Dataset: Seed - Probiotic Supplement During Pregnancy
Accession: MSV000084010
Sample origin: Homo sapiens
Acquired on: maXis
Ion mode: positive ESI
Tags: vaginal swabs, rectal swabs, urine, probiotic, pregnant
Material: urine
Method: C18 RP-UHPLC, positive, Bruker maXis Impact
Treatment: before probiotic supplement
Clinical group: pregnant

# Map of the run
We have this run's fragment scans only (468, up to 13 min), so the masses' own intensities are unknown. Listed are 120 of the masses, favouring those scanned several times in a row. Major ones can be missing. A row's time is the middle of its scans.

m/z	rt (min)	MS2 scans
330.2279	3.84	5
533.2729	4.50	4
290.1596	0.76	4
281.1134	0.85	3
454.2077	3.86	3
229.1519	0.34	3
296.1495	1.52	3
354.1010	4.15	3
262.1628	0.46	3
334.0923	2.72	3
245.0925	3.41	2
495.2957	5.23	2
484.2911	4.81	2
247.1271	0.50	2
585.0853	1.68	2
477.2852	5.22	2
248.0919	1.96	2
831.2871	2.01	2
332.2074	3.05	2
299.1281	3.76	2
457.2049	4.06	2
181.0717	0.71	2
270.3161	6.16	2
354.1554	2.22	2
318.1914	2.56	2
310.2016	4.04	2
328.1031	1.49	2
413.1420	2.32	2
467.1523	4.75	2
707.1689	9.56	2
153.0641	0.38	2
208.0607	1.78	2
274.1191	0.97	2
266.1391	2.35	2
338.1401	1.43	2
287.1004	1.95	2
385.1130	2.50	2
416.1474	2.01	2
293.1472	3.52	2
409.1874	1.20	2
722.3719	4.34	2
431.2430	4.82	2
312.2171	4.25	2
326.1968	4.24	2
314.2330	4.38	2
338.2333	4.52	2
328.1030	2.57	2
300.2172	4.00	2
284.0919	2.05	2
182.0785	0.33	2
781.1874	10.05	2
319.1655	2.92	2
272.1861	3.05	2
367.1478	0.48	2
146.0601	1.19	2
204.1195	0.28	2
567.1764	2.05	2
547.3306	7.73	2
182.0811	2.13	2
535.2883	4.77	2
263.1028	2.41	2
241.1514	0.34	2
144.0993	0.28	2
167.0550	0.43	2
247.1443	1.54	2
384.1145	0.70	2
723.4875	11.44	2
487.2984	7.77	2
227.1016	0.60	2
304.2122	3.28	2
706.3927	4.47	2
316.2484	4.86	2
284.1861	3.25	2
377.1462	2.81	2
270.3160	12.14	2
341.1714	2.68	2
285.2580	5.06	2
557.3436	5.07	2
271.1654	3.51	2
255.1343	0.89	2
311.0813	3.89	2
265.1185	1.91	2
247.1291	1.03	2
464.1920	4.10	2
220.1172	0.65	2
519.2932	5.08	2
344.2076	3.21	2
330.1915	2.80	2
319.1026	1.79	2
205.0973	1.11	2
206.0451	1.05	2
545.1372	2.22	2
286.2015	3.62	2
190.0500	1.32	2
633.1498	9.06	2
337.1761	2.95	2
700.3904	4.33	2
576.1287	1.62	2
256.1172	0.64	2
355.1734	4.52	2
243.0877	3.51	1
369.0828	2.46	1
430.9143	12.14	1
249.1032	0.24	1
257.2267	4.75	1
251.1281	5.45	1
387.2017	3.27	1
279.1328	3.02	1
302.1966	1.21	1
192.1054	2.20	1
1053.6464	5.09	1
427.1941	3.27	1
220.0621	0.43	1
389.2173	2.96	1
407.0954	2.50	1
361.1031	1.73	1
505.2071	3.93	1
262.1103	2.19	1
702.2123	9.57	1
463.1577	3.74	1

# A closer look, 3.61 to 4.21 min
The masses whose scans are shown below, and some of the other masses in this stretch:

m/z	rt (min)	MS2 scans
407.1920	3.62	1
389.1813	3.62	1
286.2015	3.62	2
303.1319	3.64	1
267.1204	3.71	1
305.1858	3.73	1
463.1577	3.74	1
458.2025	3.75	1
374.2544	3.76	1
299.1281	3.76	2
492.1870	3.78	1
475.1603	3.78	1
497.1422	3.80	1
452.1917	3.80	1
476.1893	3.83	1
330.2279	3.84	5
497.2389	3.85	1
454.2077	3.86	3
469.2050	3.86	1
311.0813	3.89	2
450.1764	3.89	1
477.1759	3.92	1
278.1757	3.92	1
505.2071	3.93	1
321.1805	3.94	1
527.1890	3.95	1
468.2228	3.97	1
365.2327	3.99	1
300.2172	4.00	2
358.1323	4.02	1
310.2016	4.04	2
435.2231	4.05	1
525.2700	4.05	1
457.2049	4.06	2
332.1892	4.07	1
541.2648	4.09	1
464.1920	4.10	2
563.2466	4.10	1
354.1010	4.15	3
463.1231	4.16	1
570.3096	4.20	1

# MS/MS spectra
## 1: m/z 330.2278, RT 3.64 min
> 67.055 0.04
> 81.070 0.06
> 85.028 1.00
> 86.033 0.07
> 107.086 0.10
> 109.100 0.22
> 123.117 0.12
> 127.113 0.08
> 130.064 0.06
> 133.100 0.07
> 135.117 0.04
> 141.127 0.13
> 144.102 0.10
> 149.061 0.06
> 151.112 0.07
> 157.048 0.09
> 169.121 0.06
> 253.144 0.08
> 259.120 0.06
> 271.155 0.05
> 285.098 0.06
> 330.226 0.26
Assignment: Lipid: CAR 10:1;O (C17H31NO5, [M+H]+).
Peak formulas, by exact mass:
  67.055: C5H7+
  81.070: C6H9+
  85.028: C4H5O2+
  107.086: C8H11+
  109.100: C8H13+
  123.117: C9H15+
  130.064: C9H8N+
  135.117: C10H15+
  141.127: C9H17O+
  144.102: C7H14NO2+
  149.061: C9H9O2+
  151.112: C10H15O+
  253.144: C14H21O4+
  271.155: C14H23O5+
  330.226: C17H32NO5+ precursor

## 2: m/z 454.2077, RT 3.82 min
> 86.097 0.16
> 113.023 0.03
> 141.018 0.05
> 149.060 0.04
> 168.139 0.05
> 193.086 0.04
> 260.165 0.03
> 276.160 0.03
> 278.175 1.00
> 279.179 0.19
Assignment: Ion C22H32NO9+, likely [M+H]+ of C22H31NO9; structure open. Class: Organooxygen compounds.
Peak formulas, by exact mass:
  86.097: C5H12N+
  141.018: C6H5O4+
  168.139: C10H18NO+
  193.086: C11H13O3+
  278.175: C16H24NO3+
Chance of each structure for C22H31NO9 [M+H]+:
  O=C(O)C1OC(Oc2cc(CCCCC(=O)N3CCCCC3)ccc2O)C(O)C(O)C1O (in silico), p=0.12
  O=C(O)C1OC(Oc2ccc(CCCCC(=O)N3CCCCC3)cc2O)C(O)C(O)C1O (in silico), p=0.10
  something else, p=0.78

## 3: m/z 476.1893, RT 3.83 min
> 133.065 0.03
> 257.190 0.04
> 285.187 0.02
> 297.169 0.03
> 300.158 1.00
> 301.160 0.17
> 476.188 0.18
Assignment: Elutes with scan 2, and together they fit one molecule, C22H31NO9, as [M+H]+ there and [M+Na]+ here. The ion is then C22H31NNaO9+.
Peak formulas, by exact mass:
  300.158: C16H23NNaO3+
  476.188: C22H31NNaO9+ precursor

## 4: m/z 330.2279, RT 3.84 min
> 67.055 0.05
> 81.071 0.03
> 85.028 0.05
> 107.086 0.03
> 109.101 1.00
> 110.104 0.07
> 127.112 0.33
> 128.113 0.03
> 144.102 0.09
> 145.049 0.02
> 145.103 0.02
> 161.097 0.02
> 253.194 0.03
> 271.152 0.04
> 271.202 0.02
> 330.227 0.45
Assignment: The ion is C17H32NO5+.
Peak formulas, by exact mass:
  85.028: C4H5O2+
  109.101: C8H13+
  127.112: C8H15O+
  144.102: C7H14NO2+
  330.227: C17H32NO5+ precursor

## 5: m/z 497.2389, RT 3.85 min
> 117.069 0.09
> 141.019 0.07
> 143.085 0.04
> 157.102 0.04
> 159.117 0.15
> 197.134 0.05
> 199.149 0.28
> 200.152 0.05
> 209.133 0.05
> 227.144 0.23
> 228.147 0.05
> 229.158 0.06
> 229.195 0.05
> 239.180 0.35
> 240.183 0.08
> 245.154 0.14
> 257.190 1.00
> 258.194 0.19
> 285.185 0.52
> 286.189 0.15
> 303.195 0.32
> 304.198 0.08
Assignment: Ion C25H37O10+, likely [M+H]+ of C25H36O10; structure open.
Peak formulas, by exact mass:
  117.069: C9H9+
  141.019: C6H5O4+
  143.085: C11H11+
  157.102: C12H13+
  159.117: C12H15+
  199.149: C15H19+
  209.133: C16H17+
  227.144: C16H19O+
  229.158: C16H21O+
  229.195: C17H25+
  239.180: C18H23+
  245.154: C16H21O2+
  257.190: C18H25O+
  285.185: C19H25O2+
  303.195: C19H27O3+

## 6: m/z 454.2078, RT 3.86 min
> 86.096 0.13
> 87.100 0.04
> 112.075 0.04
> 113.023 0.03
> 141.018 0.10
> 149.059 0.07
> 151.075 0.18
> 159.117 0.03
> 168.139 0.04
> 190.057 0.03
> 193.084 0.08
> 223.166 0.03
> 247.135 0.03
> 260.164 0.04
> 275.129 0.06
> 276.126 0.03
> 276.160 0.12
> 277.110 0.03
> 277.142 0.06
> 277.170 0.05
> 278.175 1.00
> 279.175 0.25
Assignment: Ion C22H32NO9+, likely [M+H]+ of C22H31NO9; structure open. Class: Organooxygen compounds.
Peak formulas, by exact mass:
  86.096: C5H12N+
  112.075: C6H10NO+
  141.018: C6H5O4+
  149.059: C9H9O2+
  151.075: C9H11O2+
  260.164: C16H22NO2+
  275.129: C16H19O4+
  276.160: C16H22NO3+
  278.175: C16H24NO3+
  279.175: C20H23O+
Chance of each structure for C22H31NO9 [M+H]+:
  O=C(O)C1OC(Oc2cc(CCCCC(=O)N3CCCCC3)ccc2O)C(O)C(O)C1O (in silico), p=0.12
  O=C(O)C1OC(Oc2ccc(CCCCC(=O)N3CCCCC3)cc2O)C(O)C(O)C1O (in silico), p=0.10
  something else, p=0.78

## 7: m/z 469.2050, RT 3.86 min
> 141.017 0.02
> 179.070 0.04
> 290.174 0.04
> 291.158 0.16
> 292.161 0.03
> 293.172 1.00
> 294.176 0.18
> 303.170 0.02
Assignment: Best ion formula, uncertain: C21H34NaO10+.
Peak formulas, by exact mass:
  291.158: C17H23O4+
  293.172: C15H26NaO4+

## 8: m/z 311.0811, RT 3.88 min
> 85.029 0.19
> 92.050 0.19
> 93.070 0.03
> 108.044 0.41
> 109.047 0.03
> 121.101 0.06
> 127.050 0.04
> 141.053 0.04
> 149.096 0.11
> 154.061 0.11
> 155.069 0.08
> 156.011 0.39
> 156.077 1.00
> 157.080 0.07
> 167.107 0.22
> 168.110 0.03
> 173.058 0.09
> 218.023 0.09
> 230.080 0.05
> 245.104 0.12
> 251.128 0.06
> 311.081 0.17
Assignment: Likely Sulfadimethoxine, COc1cc(NS(=O)(=O)c2ccc(N)cc2)nc(OC)n1 (C12H14N4O4S, [M+H]+). Class: Benzene and substituted derivatives.
Peak formulas, by exact mass:
  85.029: C4H5O2+
  92.050: C6H6N+ from *c1ccc(N)cc1
  108.044: C6H6NO+
  121.101: C9H13+
  127.050: C5H7N2O2+
  149.096: C10H13O+
  154.061: C6H8N3O2+ from *Nc1cc(OC)nc(OC)n1
  156.011: C6H6NO2S+ from *S(=O)(=O)c1ccc(N)cc1
  156.077: C6H10N3O2+ from *Nc1cc(OC)nc(OC)n1
  167.107: C10H15O2+
  218.023: C6H8N3O4S+ from *S(=O)(=O)Nc1cc(OC)nc(OC)n1
  245.104: C12H13N4O2+
  311.081: C12H15N4O4S+ precursor
Chance of each structure for C12H14N4O4S [M+H]+:
  Sulfadimethoxine, COc1cc(NS(=O)(=O)c2ccc(N)cc2)nc(OC)n1, p=0.77
  sulphamoprine, COc1cc(OC)nc(NS(=O)(=O)c2ccc(N)cc2)n1, p=0.09
  Sulfadoxine, COc1ncnc(NS(=O)(=O)c2ccc(N)cc2)c1OC, p=0.05
  something else, p=0.09

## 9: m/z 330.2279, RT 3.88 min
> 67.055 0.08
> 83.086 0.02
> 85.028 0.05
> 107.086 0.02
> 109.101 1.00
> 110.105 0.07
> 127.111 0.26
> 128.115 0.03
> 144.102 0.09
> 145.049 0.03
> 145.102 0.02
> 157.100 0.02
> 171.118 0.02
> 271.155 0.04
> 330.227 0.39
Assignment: The ion is C17H32NO5+.
Peak formulas, by exact mass:
  67.055: C5H7+
  85.028: C4H5O2+
  109.101: C8H13+
  127.111: C8H15O+
  144.102: C7H14NO2+
  330.227: C17H32NO5+ precursor

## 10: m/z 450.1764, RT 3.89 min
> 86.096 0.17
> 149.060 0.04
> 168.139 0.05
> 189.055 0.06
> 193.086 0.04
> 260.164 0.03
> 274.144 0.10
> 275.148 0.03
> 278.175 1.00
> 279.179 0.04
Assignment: The ion is C22H28NO9+. A better scan would help confirm this.
Peak formulas, by exact mass:
  86.096: C5H12N+
  149.060: C9H9O2+
  168.139: C10H18NO+
  189.055: C11H9O3+
  193.086: C11H13O3+
  274.144: C16H20NO3+
  278.175: C16H24NO3+

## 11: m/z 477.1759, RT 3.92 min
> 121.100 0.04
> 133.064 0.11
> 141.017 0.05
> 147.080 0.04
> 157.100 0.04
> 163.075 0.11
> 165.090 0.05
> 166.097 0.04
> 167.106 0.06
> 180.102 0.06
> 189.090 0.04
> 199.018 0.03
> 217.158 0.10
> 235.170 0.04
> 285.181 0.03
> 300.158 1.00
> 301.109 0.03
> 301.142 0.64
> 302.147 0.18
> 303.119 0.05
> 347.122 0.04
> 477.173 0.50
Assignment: Best ion formula, uncertain: C24H29O10+.
Peak formulas, by exact mass:
  121.100: C9H13+
  163.075: C10H11O2+
  165.090: C10H13O2+
  167.106: C10H15O2+
  217.158: C15H21O+
  235.170: C15H23O2+
  300.158: C15H24O6+•
  477.173: C24H29O10+ precursor

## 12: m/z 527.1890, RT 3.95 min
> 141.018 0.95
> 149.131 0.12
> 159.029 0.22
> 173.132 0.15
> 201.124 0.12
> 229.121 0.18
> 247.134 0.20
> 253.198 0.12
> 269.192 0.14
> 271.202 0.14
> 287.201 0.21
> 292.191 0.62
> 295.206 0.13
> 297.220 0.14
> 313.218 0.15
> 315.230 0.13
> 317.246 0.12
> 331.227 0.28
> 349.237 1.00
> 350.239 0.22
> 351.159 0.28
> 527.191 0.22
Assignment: Best ion formula, uncertain: C26H32NaO10+. A better scan would help confirm this.

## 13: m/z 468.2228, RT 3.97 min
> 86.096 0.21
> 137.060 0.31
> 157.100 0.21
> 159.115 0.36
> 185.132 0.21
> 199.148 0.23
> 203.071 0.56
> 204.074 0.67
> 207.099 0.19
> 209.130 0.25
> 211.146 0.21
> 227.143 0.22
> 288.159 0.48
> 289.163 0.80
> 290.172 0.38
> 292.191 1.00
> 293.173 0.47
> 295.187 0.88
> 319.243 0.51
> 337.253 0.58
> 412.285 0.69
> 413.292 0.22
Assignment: Best ion formula, uncertain: C23H34NO9+. A better scan would help confirm this.

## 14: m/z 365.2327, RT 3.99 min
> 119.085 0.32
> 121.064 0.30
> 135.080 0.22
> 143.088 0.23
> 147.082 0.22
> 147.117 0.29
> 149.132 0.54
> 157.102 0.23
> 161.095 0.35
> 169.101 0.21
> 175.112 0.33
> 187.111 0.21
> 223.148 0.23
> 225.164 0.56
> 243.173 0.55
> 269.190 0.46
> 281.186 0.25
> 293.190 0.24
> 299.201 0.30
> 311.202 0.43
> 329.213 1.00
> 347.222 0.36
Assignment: The ion is C21H33O5+.
Peak formulas, by exact mass:
  119.085: C9H11+
  121.064: C8H9O+
  135.080: C9H11O+
  147.117: C11H15+
  149.132: C11H17+
  161.095: C11H13O+
  169.101: C13H13+
  175.112: C12H15O+
  187.111: C13H15O+
  269.190: C19H25O+
  293.190: C21H25O+
  299.201: C20H27O2+
  311.202: C21H27O2+
  347.222: C21H31O4+

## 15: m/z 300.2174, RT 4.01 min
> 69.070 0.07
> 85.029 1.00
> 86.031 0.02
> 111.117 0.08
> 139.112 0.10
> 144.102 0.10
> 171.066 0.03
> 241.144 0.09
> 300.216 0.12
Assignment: Lipid: CAR 9:1 (C16H29NO4, [M+H]+).
Peak formulas, by exact mass:
  69.070: C5H9+
  85.029: C4H5O2+
  111.117: C8H15+
  139.112: C9H15O+
  144.102: C7H14NO2+
  241.144: C13H21O4+
  300.216: C16H30NO4+ precursor

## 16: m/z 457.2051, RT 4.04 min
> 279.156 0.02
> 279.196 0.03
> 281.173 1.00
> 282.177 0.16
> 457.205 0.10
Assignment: Ion C20H34NaO10+, likely [M+Na]+ of C20H34O10; structure open. This ion alone may not settle the call.
Peak formulas, by exact mass:
  281.173: C14H26NaO4+
  457.205: C20H34NaO10+ precursor

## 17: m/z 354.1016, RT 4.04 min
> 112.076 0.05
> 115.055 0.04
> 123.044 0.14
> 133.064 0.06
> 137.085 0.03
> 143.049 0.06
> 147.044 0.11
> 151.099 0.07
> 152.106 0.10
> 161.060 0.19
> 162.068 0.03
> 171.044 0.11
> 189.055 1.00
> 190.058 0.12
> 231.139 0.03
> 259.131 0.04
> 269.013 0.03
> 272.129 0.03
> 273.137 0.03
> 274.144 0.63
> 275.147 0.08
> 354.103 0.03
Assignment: Ion C16H20NO6S+, likely [M+H]+ of C16H19NO6S; structure open.
Peak formulas, by exact mass:
  112.076: C6H10NO+
  123.044: C7H7O2+
  133.064: C9H9O+
  143.049: C10H7O+
  147.044: C9H7O2+
  152.106: C9H14NO+
  161.060: C10H9O2+
  171.044: C11H7O2+
  189.055: C11H9O3+
  274.144: C16H20NO3+
  354.103: C16H20NO6S+ precursor
Chance of each structure for C16H19NO6S [M+H]+:
  O=C(C=CC=Cc1ccc(O)c(OS(=O)(=O)O)c1)N1CCCCC1 (in silico), p=0.08
  O=C(C=CC=Cc1ccc(OS(=O)(=O)O)c(O)c1)N1CCCCC1 (in silico), p=0.07
  something else, p=0.85

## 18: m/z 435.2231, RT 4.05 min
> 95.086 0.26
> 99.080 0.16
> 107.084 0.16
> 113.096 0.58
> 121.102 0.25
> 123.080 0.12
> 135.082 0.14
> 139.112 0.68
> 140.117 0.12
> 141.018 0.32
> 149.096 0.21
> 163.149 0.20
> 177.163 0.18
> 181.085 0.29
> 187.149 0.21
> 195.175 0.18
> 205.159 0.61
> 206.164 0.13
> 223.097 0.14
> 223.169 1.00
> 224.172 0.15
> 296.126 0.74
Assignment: Comes out with scan 16, and together they fit one molecule, C20H34O10, as [M+Na]+ there and [M+H]+ here. That would make the ion C20H35O10+.
Peak formulas, by exact mass:
  95.086: C7H11+
  99.080: C6H11O+
  113.096: C7H13O+
  121.102: C9H13+
  123.080: C8H11O+
  139.112: C9H15O+
  141.018: C6H5O4+
  149.096: C10H13O+
  177.163: C13H21+
  181.085: C10H13O3+
  195.175: C13H23O+
  205.159: C14H21O+
  223.097: C12H15O4+
  223.169: C14H23O2+

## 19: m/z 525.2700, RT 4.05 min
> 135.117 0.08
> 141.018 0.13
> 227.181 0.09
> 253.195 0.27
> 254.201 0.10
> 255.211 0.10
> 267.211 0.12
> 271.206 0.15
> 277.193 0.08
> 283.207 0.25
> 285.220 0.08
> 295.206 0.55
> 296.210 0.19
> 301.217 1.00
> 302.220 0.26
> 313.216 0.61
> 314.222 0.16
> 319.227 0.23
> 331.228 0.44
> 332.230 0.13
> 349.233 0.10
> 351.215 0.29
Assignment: Ion C27H41O10+, likely [M+H]+ of C27H40O10; structure open. Class: Steroids and steroid derivatives.
Peak formulas, by exact mass:
  135.117: C10H15+
  141.018: C6H5O4+
  253.195: C19H25+
  255.211: C19H27+
  267.211: C20H27+
  271.206: C19H27O+
  285.220: C20H29O+
  295.206: C21H27O+
  301.217: C20H29O2+
  313.216: C21H29O2+
  319.227: C20H31O3+
  331.228: C21H31O3+
  351.215: C20H31O5+
Chance of each structure for C27H40O10 [M+H]+:
  CC12CC(=O)C3C(CCC4CC(O)CCC43C)C1CCC2C(=O)COC1OC(C(=O)O)C(O)C(O)C1O, p=0.08
  CC12CC(=O)C3C(CCC4CC(OC5OC(C(=O)O)C(O)C(O)C5O)CCC43C)C1CCC2C(=O)CO, p=0.07
  CC12CCC(=O)CC1CCC1C2CCC2(C)C1CCC2(O)C(=O)COC1OC(C(=O)O)C(O)C(O)C1O (in silico), p=0.03
  something else, p=0.82

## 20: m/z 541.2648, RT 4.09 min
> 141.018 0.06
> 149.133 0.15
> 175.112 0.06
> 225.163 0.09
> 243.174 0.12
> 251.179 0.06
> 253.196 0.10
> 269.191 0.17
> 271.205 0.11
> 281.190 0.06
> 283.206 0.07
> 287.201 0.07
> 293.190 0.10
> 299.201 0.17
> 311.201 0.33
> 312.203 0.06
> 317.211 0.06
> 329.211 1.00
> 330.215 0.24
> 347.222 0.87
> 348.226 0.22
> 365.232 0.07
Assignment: [M+H]+ of C27H40O11; a weak lead is CC12CCC(OC3OC(C(=O)O)C(O)C(O)C3O)CC1CCC1C2C(=O)CC2(C)C1CCC2(O)C(=O)CO or something close to it. Class: Steroids and steroid derivatives.
Peak formulas, by exact mass:
  141.018: C6H5O4+
  149.133: C11H17+
  175.112: C12H15O+
  225.163: C17H21+
  243.174: C17H23O+
  251.179: C19H23+
  253.196: C19H25+
  269.191: C19H25O+
  271.205: C19H27O+
  281.190: C20H25O+
  283.206: C20H27O+
  287.201: C19H27O2+
  293.190: C21H25O+
  299.201: C20H27O2+
  311.201: C21H27O2+
  317.211: C20H29O3+
  329.211: C21H29O3+
  347.222: C21H31O4+
  365.232: C21H33O5+
Chance of each structure for C27H40O11 [M+H]+:
  CC12CCC(OC3OC(C(=O)O)C(O)C(O)C3O)CC1CCC1C2C(=O)CC2(C)C1CCC2(O)C(=O)CO, p=0.33
  CC12CCC(O)CC1CCC1C2C(=O)CC2(C)C1CCC2(O)C(=O)COC1OC(C(=O)O)C(O)C(O)C1O, p=0.23
  something else, p=0.44

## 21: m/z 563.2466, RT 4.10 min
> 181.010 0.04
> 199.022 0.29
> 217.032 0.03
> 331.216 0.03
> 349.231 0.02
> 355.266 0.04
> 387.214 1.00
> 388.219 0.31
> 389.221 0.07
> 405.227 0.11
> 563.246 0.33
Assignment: Comes out with scan 20, and together they fit one molecule, C27H40O11, as [M+H]+ there and [M+Na]+ here. The ion is then C27H40NaO11+.
Peak formulas, by exact mass:
  199.022: C6H8NaO6+
  387.214: C21H32NaO5+
  405.227: C23H33O6+
  563.246: C27H40NaO11+ precursor

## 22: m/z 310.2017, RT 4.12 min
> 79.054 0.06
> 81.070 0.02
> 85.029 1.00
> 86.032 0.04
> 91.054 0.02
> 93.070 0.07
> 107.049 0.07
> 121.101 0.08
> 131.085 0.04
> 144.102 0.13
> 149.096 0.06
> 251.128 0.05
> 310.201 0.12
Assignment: Lipid: CAR 10:3 (C17H27NO4, [M+H]+).
Peak formulas, by exact mass:
  79.054: C6H7+
  85.029: C4H5O2+
  93.070: C7H9+
  107.049: C7H7O+
  121.101: C9H13+
  131.085: C10H11+
  144.102: C7H14NO2+
  149.096: C10H13O+
  251.128: C14H19O4+
  310.201: C17H28NO4+ precursor

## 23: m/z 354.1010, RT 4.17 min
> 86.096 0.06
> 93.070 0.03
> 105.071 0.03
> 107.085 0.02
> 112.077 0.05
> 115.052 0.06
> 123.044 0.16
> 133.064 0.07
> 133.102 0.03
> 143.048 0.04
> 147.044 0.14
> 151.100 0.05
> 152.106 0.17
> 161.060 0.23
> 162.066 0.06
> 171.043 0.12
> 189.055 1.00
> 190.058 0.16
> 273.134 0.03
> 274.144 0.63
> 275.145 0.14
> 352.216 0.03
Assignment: Ion C16H20NO6S+, likely [M+H]+ of C16H19NO6S; structure open.
Peak formulas, by exact mass:
  86.096: C5H12N+
  112.077: C6H10NO+
  123.044: C7H7O2+
  133.064: C9H9O+
  147.044: C9H7O2+
  152.106: C9H14NO+
  161.060: C10H9O2+
  171.043: C11H7O2+
  189.055: C11H9O3+
  274.144: C16H20NO3+
Chance of each structure for C16H19NO6S [M+H]+:
  O=C(C=CC=Cc1ccc(O)c(OS(=O)(=O)O)c1)N1CCCCC1 (in silico), p=0.08
  O=C(C=CC=Cc1ccc(OS(=O)(=O)O)c(O)c1)N1CCCCC1 (in silico), p=0.07
  something else, p=0.85

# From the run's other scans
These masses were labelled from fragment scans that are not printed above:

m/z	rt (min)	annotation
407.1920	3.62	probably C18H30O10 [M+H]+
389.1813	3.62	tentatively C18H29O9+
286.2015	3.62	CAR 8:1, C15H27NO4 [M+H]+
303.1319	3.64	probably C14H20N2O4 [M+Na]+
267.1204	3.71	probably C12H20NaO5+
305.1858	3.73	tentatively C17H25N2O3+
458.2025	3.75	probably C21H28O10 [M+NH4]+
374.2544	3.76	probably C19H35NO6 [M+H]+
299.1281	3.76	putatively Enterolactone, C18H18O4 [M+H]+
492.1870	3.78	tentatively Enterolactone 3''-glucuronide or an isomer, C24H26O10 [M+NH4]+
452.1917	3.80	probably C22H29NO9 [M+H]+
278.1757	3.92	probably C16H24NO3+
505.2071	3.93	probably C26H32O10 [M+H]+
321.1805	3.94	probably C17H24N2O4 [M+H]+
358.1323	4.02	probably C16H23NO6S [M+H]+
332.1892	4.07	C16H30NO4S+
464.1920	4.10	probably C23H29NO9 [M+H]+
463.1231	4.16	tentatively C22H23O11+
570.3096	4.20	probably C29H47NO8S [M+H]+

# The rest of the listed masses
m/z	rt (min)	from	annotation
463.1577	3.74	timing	probably [M+Na]+ of the molecule that gives 458.2025 (C21H28O10)
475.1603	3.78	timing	probably [M+H]+ of the molecule that gives 492.1870 (tentatively Enterolactone 3''-glucuronide or an isomer)
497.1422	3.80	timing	probably [M+Na]+ of the molecule that gives 492.1870 (tentatively Enterolactone 3''-glucuronide or an isomer)
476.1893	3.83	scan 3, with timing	probably [M+Na]+ of the molecule that gives 454.2077 (C22H31NO9)
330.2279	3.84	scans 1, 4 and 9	CAR 10:1;O, C17H31NO5 [M+H]+
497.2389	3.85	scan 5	probably C25H36O10 [M+H]+
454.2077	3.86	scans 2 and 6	probably C22H31NO9 [M+H]+
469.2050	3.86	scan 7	tentatively C21H34NaO10+
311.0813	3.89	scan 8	likely Sulfadimethoxine, C12H14N4O4S [M+H]+, often an added standard
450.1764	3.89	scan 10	probably C22H28NO9+
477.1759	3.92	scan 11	tentatively C24H29O10+
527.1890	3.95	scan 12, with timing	probably [M+Na]+ of the molecule that gives 505.2071 (C26H32O10)
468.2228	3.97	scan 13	tentatively C23H34NO9+
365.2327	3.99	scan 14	C21H33O5+
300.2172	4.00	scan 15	CAR 9:1, C16H29NO4 [M+H]+
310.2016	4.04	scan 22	CAR 10:3, C17H27NO4 [M+H]+
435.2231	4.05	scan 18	probably C20H34O10 [M+H]+
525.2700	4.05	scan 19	probably C27H40O10 [M+H]+
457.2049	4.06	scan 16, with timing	probably [M+Na]+ of the molecule that gives 435.2231 (C20H34O10)
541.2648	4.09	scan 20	tentatively CC12CCC(OC3OC(C(=O)O)C(O)C(O)C3O)CC1CCC1C2C(=O)CC2(C)C1CCC2(O)C(=O)CO or an isomer, C27H40O11 [M+H]+
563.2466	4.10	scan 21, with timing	probably [M+Na]+ of the molecule that gives 541.2648 (C27H40O11)
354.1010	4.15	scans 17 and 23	probably C16H19NO6S [M+H]+

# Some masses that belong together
- At 3.75 min, 2 masses probably come from one molecule, C21H28O10: 458.2025 [M+NH4]+ and 463.1577 [M+Na]+.
- At 3.78 min, 3 masses probably come from one molecule, tentatively Enterolactone 3''-glucuronide or an isomer (C24H26O10): 492.1870 [M+NH4]+, 475.1603 [M+H]+ and 497.1422 [M+Na]+.
- At 3.86 min, 2 masses probably come from one molecule, C22H31NO9: 454.2077 [M+H]+ and 476.1893 [M+Na]+.
- At 3.93 min, 2 masses probably come from one molecule, C26H32O10: 505.2071 [M+H]+ and 527.1890 [M+Na]+.
- At 4.05 min, 2 masses probably come from one molecule, C20H34O10: 435.2231 [M+H]+ and 457.2049 [M+Na]+.
- At 4.09 min, 2 masses probably come from one molecule, tentatively CC12CCC(OC3OC(C(=O)O)C(O)C(O)C3O)CC1CCC1C2C(=O)CC2(C)C1CCC2(O)C(=O)CO or an isomer (C27H40O11): 541.2648 [M+H]+ and 563.2466 [M+Na]+.